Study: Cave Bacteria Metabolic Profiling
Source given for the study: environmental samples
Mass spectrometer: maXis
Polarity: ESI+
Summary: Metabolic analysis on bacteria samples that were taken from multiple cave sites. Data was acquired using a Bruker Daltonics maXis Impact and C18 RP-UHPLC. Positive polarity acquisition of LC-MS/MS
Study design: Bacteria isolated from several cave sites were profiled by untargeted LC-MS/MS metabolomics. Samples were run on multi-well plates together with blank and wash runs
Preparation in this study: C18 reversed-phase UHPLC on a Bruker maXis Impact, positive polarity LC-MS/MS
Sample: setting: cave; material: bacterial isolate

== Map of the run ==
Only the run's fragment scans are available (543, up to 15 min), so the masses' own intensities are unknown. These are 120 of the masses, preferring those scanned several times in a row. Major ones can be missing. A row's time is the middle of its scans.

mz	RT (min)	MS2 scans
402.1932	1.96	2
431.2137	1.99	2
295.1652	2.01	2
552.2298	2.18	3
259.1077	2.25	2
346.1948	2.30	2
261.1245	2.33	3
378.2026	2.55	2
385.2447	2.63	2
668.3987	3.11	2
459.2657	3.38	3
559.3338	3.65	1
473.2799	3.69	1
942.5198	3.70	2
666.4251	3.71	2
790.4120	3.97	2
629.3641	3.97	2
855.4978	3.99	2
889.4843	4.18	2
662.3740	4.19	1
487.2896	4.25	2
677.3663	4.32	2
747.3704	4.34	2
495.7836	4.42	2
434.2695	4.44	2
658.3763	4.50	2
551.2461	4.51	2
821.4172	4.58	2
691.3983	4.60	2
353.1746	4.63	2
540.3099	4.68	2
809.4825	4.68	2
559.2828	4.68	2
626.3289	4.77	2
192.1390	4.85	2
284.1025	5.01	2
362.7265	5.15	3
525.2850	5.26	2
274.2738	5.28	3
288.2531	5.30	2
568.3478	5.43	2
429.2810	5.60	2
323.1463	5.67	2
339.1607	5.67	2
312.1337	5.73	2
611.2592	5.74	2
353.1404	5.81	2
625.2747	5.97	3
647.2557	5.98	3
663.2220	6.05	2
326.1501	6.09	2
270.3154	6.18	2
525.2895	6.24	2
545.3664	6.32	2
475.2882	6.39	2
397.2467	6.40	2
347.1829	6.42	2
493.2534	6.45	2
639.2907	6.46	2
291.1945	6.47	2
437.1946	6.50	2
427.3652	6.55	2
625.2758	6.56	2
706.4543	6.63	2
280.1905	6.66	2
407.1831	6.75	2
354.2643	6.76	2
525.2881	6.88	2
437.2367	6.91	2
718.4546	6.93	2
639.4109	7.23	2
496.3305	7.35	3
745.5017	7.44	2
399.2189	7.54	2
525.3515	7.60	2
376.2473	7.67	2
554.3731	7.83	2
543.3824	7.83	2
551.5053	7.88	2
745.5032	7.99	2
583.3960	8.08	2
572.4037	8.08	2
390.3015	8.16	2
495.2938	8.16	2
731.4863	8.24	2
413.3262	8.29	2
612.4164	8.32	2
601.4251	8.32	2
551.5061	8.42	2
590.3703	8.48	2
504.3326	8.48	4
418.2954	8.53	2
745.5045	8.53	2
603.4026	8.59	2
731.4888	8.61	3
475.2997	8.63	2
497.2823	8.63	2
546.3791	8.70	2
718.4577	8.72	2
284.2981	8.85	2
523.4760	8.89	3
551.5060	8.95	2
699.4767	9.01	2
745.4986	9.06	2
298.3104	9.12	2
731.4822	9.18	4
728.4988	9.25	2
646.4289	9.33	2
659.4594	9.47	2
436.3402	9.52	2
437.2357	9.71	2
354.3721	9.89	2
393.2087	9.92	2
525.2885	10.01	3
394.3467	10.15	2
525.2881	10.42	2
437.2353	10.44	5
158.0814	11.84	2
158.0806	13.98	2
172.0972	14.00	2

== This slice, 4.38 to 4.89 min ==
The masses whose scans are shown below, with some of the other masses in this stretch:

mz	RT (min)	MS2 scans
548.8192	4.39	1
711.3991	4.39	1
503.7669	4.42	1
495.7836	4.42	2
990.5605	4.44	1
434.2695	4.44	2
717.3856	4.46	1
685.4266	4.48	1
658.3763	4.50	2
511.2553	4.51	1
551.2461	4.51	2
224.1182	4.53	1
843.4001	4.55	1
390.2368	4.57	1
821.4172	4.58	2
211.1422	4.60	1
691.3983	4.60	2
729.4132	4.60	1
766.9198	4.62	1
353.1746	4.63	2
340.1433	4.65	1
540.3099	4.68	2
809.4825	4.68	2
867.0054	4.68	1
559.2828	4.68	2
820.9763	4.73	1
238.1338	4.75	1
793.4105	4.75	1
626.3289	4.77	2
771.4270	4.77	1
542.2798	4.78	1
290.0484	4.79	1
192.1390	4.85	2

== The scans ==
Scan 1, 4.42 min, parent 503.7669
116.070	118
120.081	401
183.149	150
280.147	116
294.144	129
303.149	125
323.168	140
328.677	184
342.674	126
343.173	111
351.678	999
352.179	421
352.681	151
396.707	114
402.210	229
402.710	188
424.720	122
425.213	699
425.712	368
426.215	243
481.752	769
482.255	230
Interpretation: Small ions: 116.070 C5H10NO2+.

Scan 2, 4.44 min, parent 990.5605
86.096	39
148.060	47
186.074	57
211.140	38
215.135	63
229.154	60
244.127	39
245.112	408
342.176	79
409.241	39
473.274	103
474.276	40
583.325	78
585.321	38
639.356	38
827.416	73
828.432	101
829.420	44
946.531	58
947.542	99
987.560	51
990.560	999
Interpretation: C49H77N9NaO11+; most likely C49H77N9O11 as [M+Na]+. No structure assigned. Another ion of the same compound would help confirm this. Estimated probability 0.76.
Fragment ions: 86.096 C5H12N+

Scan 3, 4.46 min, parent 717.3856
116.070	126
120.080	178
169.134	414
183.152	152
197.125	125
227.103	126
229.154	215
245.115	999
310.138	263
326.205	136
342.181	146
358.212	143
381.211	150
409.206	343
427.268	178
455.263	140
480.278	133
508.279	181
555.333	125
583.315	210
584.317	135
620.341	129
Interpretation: Losses from the precursor: C6H10O5 to 555.333. Small ions: 116.070 C5H10NO2+.

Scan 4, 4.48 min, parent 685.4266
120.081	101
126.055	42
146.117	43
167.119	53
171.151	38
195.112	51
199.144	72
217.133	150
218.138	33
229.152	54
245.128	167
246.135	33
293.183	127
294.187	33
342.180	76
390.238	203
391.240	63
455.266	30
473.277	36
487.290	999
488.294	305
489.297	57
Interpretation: C36H57N6O7+; most likely C36H56N6O7 as [M+H]+. No structure assigned. A better scan would help confirm this. Estimated probability 0.72.
Fragment ions: 120.081 C8H10N+; 126.055 C6H8NO2+; 146.117 C7H16NO2+; 167.119 C9H15N2O+; 195.112 C10H15N2O2+; 199.144 C10H19N2O2+; 217.133 C13H17N2O+; 229.152 C11H21N2O3+; 245.128 C14H17N2O2+

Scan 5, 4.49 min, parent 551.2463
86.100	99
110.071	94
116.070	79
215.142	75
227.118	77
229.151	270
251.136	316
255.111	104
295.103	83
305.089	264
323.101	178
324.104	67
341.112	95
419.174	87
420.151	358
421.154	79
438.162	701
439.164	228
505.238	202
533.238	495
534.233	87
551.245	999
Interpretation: C27H36N4NaO7+; most likely C27H36N4O7 as [M+Na]+. No structure assigned. A better scan would help confirm this. Estimated probability 0.78.
Fragment ions: 110.071 C5H8N3+; 116.070 C5H10NO2+; 229.151 C9H22N2NaO3+; 420.151 C21H23N3NaO5+; 505.238 C26H34N4NaO5+ (loss of CH2O2); 533.238 C27H34N4NaO6+ (loss of H2O); 551.245 C27H36N4NaO7+ (precursor)

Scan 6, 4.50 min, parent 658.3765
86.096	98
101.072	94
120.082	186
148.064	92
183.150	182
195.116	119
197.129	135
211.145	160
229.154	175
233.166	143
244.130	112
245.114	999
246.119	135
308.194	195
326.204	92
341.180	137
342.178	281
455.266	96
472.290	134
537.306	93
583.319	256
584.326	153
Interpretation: Small ions: 101.072 C4H9N2O+, 86.096 C5H12N+.

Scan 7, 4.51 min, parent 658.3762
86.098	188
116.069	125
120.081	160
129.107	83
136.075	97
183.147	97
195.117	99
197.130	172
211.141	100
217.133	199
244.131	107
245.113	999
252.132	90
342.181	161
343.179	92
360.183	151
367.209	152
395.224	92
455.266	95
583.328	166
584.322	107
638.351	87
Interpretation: Small ions: 116.069 C5H10NO2+, 86.098 C5H12N+. Commonly read as 86.098 (leucine or isoleucine immonium), though other structures fit.

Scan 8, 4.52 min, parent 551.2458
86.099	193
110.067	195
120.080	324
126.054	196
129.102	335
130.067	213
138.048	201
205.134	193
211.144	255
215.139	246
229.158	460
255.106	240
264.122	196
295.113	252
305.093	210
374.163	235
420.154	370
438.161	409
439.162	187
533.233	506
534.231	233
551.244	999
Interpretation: C27H36N4NaO7+; most likely C27H36N4O7 as [M+Na]+. No structure assigned. A better scan would help confirm this. Estimated probability 0.78.
Fragment ions: 129.102 C6H13N2O+; 205.134 C12H17N2O+; 438.161 C21H25N3NaO6+; 533.233 C27H34N4NaO6+ (loss of H2O); 551.244 C27H36N4NaO7+ (precursor)

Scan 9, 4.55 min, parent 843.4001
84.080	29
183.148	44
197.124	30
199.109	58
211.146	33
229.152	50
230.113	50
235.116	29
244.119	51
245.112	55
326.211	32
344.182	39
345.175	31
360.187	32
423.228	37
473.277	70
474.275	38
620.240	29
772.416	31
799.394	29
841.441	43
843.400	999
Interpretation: Tentative composition C41H56N8NaO10+. Another ion of the same compound would help confirm this. Estimated probability 0.73.
Fragment ions: 84.080 C5H10N+; 843.400 C41H56N8NaO10+ (precursor)

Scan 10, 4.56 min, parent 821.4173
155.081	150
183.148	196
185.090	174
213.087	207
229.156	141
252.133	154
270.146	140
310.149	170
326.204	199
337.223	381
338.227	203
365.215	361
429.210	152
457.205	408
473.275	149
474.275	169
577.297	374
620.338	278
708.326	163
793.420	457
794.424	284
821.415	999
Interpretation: C41H57N8O10+; most likely C41H56N8O10 as [M+H]+. No structure assigned. A better scan would help confirm this. Estimated probability 0.75.
Fragment ions: 229.156 C11H21N2O3+; 708.326 C36H46N5O10+; 793.420 C40H57N8O9+ (loss of CO); 821.415 C41H57N8O10+ (precursor)

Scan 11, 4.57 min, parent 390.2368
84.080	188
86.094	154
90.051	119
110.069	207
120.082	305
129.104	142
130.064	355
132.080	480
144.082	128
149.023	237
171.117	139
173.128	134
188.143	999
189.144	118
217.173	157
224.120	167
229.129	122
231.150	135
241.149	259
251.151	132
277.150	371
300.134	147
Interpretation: Tentative composition C21H32N3O4+. A better scan would help confirm this. Estimated probability 0.75.
Fragment ions: 84.080 C5H10N+; 120.082 C8H10N+; 129.104 C6H13N2O+; 130.064 C9H8N+; 132.080 C9H10N+; 144.082 C10H10N+; 149.023 C8H5O3+; 171.117 C13H15+; 173.128 C8H17N2O2+; 188.143 C13H18N+; 231.150 C14H19N2O+

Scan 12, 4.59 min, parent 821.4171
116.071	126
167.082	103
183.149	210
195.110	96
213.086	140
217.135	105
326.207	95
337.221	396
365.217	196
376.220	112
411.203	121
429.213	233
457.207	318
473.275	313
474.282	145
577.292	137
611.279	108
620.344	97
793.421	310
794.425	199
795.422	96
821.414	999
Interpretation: C41H57N8O10+; most likely C41H56N8O10 as [M+H]+. No structure assigned. Estimated probability 0.76.
Fragment ions: 116.071 C5H10NO2+; 167.082 C8H11N2O2+; 183.149 C10H19N2O+; 217.135 C13H17N2O+; 793.421 C40H57N8O9+ (loss of CO); 821.414 C41H57N8O10+ (precursor)

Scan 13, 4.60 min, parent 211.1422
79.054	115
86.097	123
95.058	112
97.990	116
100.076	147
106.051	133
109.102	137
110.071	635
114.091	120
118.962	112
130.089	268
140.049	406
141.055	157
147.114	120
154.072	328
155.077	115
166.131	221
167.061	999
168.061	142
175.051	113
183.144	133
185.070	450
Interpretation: Ion formula C11H19N2O2+; adduct and structure open. A better scan would help confirm this. Much of the strong signal is not assigned to this ion.

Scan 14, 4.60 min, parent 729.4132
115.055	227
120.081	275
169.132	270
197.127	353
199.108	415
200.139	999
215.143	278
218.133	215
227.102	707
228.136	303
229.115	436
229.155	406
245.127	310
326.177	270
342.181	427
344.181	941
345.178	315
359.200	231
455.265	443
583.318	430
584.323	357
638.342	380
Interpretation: Small ions: 115.055 C9H7+.

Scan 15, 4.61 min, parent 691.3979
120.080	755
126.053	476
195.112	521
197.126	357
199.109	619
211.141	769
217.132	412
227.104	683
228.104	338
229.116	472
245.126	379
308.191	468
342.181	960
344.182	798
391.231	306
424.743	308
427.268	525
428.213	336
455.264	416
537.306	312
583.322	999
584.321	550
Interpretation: No confident match or formula.

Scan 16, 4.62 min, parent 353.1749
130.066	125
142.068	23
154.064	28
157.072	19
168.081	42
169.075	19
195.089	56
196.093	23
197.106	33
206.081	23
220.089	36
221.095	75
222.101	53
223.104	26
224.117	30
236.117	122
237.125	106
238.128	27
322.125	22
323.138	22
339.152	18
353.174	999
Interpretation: C23H21N4+; most likely C23H20N4 as [M+H]+. No structure assigned. Estimated probability 0.75.
Fragment ions: 130.066 C9H8N+; 154.064 C11H8N+; 168.081 C12H10N+; 169.075 C11H9N2+; 197.106 C13H13N2+; 220.089 C14H10N3+; 222.101 C14H12N3+; 224.117 C14H14N3+; 236.117 C15H14N3+; 353.174 C23H21N4+ (precursor)

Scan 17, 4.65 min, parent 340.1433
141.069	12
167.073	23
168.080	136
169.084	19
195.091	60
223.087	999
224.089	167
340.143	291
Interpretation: Tentative composition C22H18N3O+. Estimated probability 0.65.
Fragment ions: 168.080 C12H10N+; 195.091 C13H11N2+; 223.087 C14H11N2O+; 340.143 C22H18N3O+ (precursor)
Possible structures for C22H17N3O [M+H]+ (probability): Lysiformine, Oc1cnc(Cc2c[nH]c3ccccc23)cc1-c1c[nH]c2ccccc12 0.46; something else 0.54

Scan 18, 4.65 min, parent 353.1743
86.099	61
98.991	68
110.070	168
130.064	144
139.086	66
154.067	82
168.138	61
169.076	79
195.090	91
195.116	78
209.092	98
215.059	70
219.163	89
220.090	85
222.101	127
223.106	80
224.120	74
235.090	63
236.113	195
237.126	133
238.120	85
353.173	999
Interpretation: Tentative composition C23H21N4+. A better scan would help confirm this.

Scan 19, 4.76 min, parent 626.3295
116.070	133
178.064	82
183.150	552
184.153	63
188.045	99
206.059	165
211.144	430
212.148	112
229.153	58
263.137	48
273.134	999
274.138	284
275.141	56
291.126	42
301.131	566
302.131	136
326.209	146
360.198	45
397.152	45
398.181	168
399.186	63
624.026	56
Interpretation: C31H44N7O7+; most likely C31H43N7O7 as [M+H]+. No structure assigned. Estimated probability 0.82.
Fragment ions: 178.064 C13H8N+; 183.150 C10H19N2O+; 188.045 C9H6N3O2+; 211.144 C11H19N2O2+; 229.153 C11H21N2O3+; 302.131 C19H16N3O+; 397.152 C20H21N4O5+

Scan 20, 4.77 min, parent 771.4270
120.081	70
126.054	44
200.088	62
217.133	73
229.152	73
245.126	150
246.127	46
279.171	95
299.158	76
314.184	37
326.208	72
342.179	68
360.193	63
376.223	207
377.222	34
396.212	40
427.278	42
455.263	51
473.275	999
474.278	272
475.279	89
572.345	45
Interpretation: Tentative composition C39H59N6O10+. Estimated probability 0.65.
Fragment ions: 120.081 C8H10N+; 200.088 C4H14N3O6+; 217.133 C13H17N2O+; 279.171 C15H23N2O3+

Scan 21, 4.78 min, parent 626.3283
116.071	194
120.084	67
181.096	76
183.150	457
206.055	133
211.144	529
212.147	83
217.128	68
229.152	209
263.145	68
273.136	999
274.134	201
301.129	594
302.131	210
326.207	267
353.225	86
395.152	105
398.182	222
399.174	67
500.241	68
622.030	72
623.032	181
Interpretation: C31H44N7O7+; most likely C31H43N7O7 as [M+H]+. No structure assigned. Estimated probability 0.81.
Fragment ions: 116.071 C5H10NO2+; 183.150 C10H19N2O+; 206.055 C9H8N3O3+; 211.144 C11H19N2O2+; 395.152 C23H23O6+; 500.241 C26H34N3O7+

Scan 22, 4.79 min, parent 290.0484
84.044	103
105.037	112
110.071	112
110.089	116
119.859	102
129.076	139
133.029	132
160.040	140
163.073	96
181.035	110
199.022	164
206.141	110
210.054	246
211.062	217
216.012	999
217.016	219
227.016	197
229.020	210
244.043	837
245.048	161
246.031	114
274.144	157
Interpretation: C14H12NO4S+; most likely C14H11NO4S as [M+H]+. No structure assigned. A better scan would help confirm this. Estimated probability 0.86.
Fragment ions: 84.044 C4H6NO+; 133.029 C8H5O2+; 160.040 C9H6NO2+; 199.022 C12H7OS+ (loss of C2H5NO3); 210.054 C13H8NO2+ (loss of CH4O2S); 216.012 C11H6NO2S+ (loss of C3H6O2); 227.016 C13H7O2S+ (loss of CH5NO2); 244.043 C13H10NO2S+ (loss of CH2O2)
Possible structures for C14H11NO4S [M+H]+ (probability): O=C1C2=C(SCCC(C(=O)O)N2)C(=O)c2ccccc21 (in silico) 0.16; something else 0.84

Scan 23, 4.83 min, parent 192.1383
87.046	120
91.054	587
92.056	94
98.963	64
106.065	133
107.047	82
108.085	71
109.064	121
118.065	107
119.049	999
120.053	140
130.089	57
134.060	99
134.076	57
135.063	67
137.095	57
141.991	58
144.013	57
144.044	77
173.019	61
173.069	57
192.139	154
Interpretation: Tentatively DEET, CCN(CC)C(=O)c1cccc(C)c1 (C12H17NO, [M+H]+). Estimated probability 0.56. Class: Benzene and substituted derivatives.
Fragment ions: 91.054 C7H7+; 106.065 C7H8N+ (loss of C5H10O); 107.047 C7H7O+ (loss of C5H11N); 109.064 C7H9O+ (loss of C5H9N); 118.065 C8H8N+ (loss of C4H10O); 119.049 C8H7O+ (loss of C4H11N); 134.060 C8H8NO+ (loss of C4H10); 137.095 C9H13O+ (loss of C3H5N); 192.139 C12H18NO+ (precursor)
Possible structures for C12H17NO [M+H]+ (probability): DEET, CCN(CC)C(=O)c1cccc(C)c1 0.56; N,N-diethyl-2-methylbenzamide, CCN(CC)C(=O)c1ccccc1C 0.03; N,N-diethyl-4-methylbenzamide, CCN(CC)C(=O)c1ccc(C)cc1 0.03; something else 0.38

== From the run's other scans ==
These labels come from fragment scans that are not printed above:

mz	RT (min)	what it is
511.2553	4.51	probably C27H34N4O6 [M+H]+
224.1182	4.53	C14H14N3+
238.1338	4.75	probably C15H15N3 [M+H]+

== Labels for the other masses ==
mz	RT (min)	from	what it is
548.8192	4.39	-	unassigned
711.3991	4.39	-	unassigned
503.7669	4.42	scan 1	unassigned
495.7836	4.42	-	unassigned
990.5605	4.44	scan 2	probably C49H77N9O11 [M+Na]+
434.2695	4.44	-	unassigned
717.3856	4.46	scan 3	unassigned
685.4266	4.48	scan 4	probably C36H56N6O7 [M+H]+
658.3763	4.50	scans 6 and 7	unassigned
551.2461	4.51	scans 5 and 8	probably C27H36N4O7 [M+Na]+
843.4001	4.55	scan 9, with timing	probably [M+Na]+ of the molecule that gives 821.4172 (C41H56N8O10)
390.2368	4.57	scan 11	tentatively C21H32N3O4+
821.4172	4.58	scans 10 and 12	probably C41H56N8O10 [M+H]+
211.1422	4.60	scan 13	probably C11H19N2O2+ (the spectrum may be mixed)
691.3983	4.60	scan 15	unassigned
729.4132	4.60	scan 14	unassigned
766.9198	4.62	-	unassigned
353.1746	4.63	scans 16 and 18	probably C23H20N4 [M+H]+
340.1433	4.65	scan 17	tentatively C22H18N3O+
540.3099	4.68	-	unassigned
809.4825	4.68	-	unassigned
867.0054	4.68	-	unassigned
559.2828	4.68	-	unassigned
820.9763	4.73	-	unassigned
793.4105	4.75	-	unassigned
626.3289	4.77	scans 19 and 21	probably C31H43N7O7 [M+H]+
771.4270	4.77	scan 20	tentatively C39H59N6O10+
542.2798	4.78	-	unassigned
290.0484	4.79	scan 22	probably C14H11NO4S [M+H]+
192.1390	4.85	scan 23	tentatively DEET, C12H17NO [M+H]+

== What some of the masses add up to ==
- At 4.58 min, 2 masses probably come from one molecule, C41H56N8O10: 821.4172 [M+H]+ and 843.4001 [M+Na]+.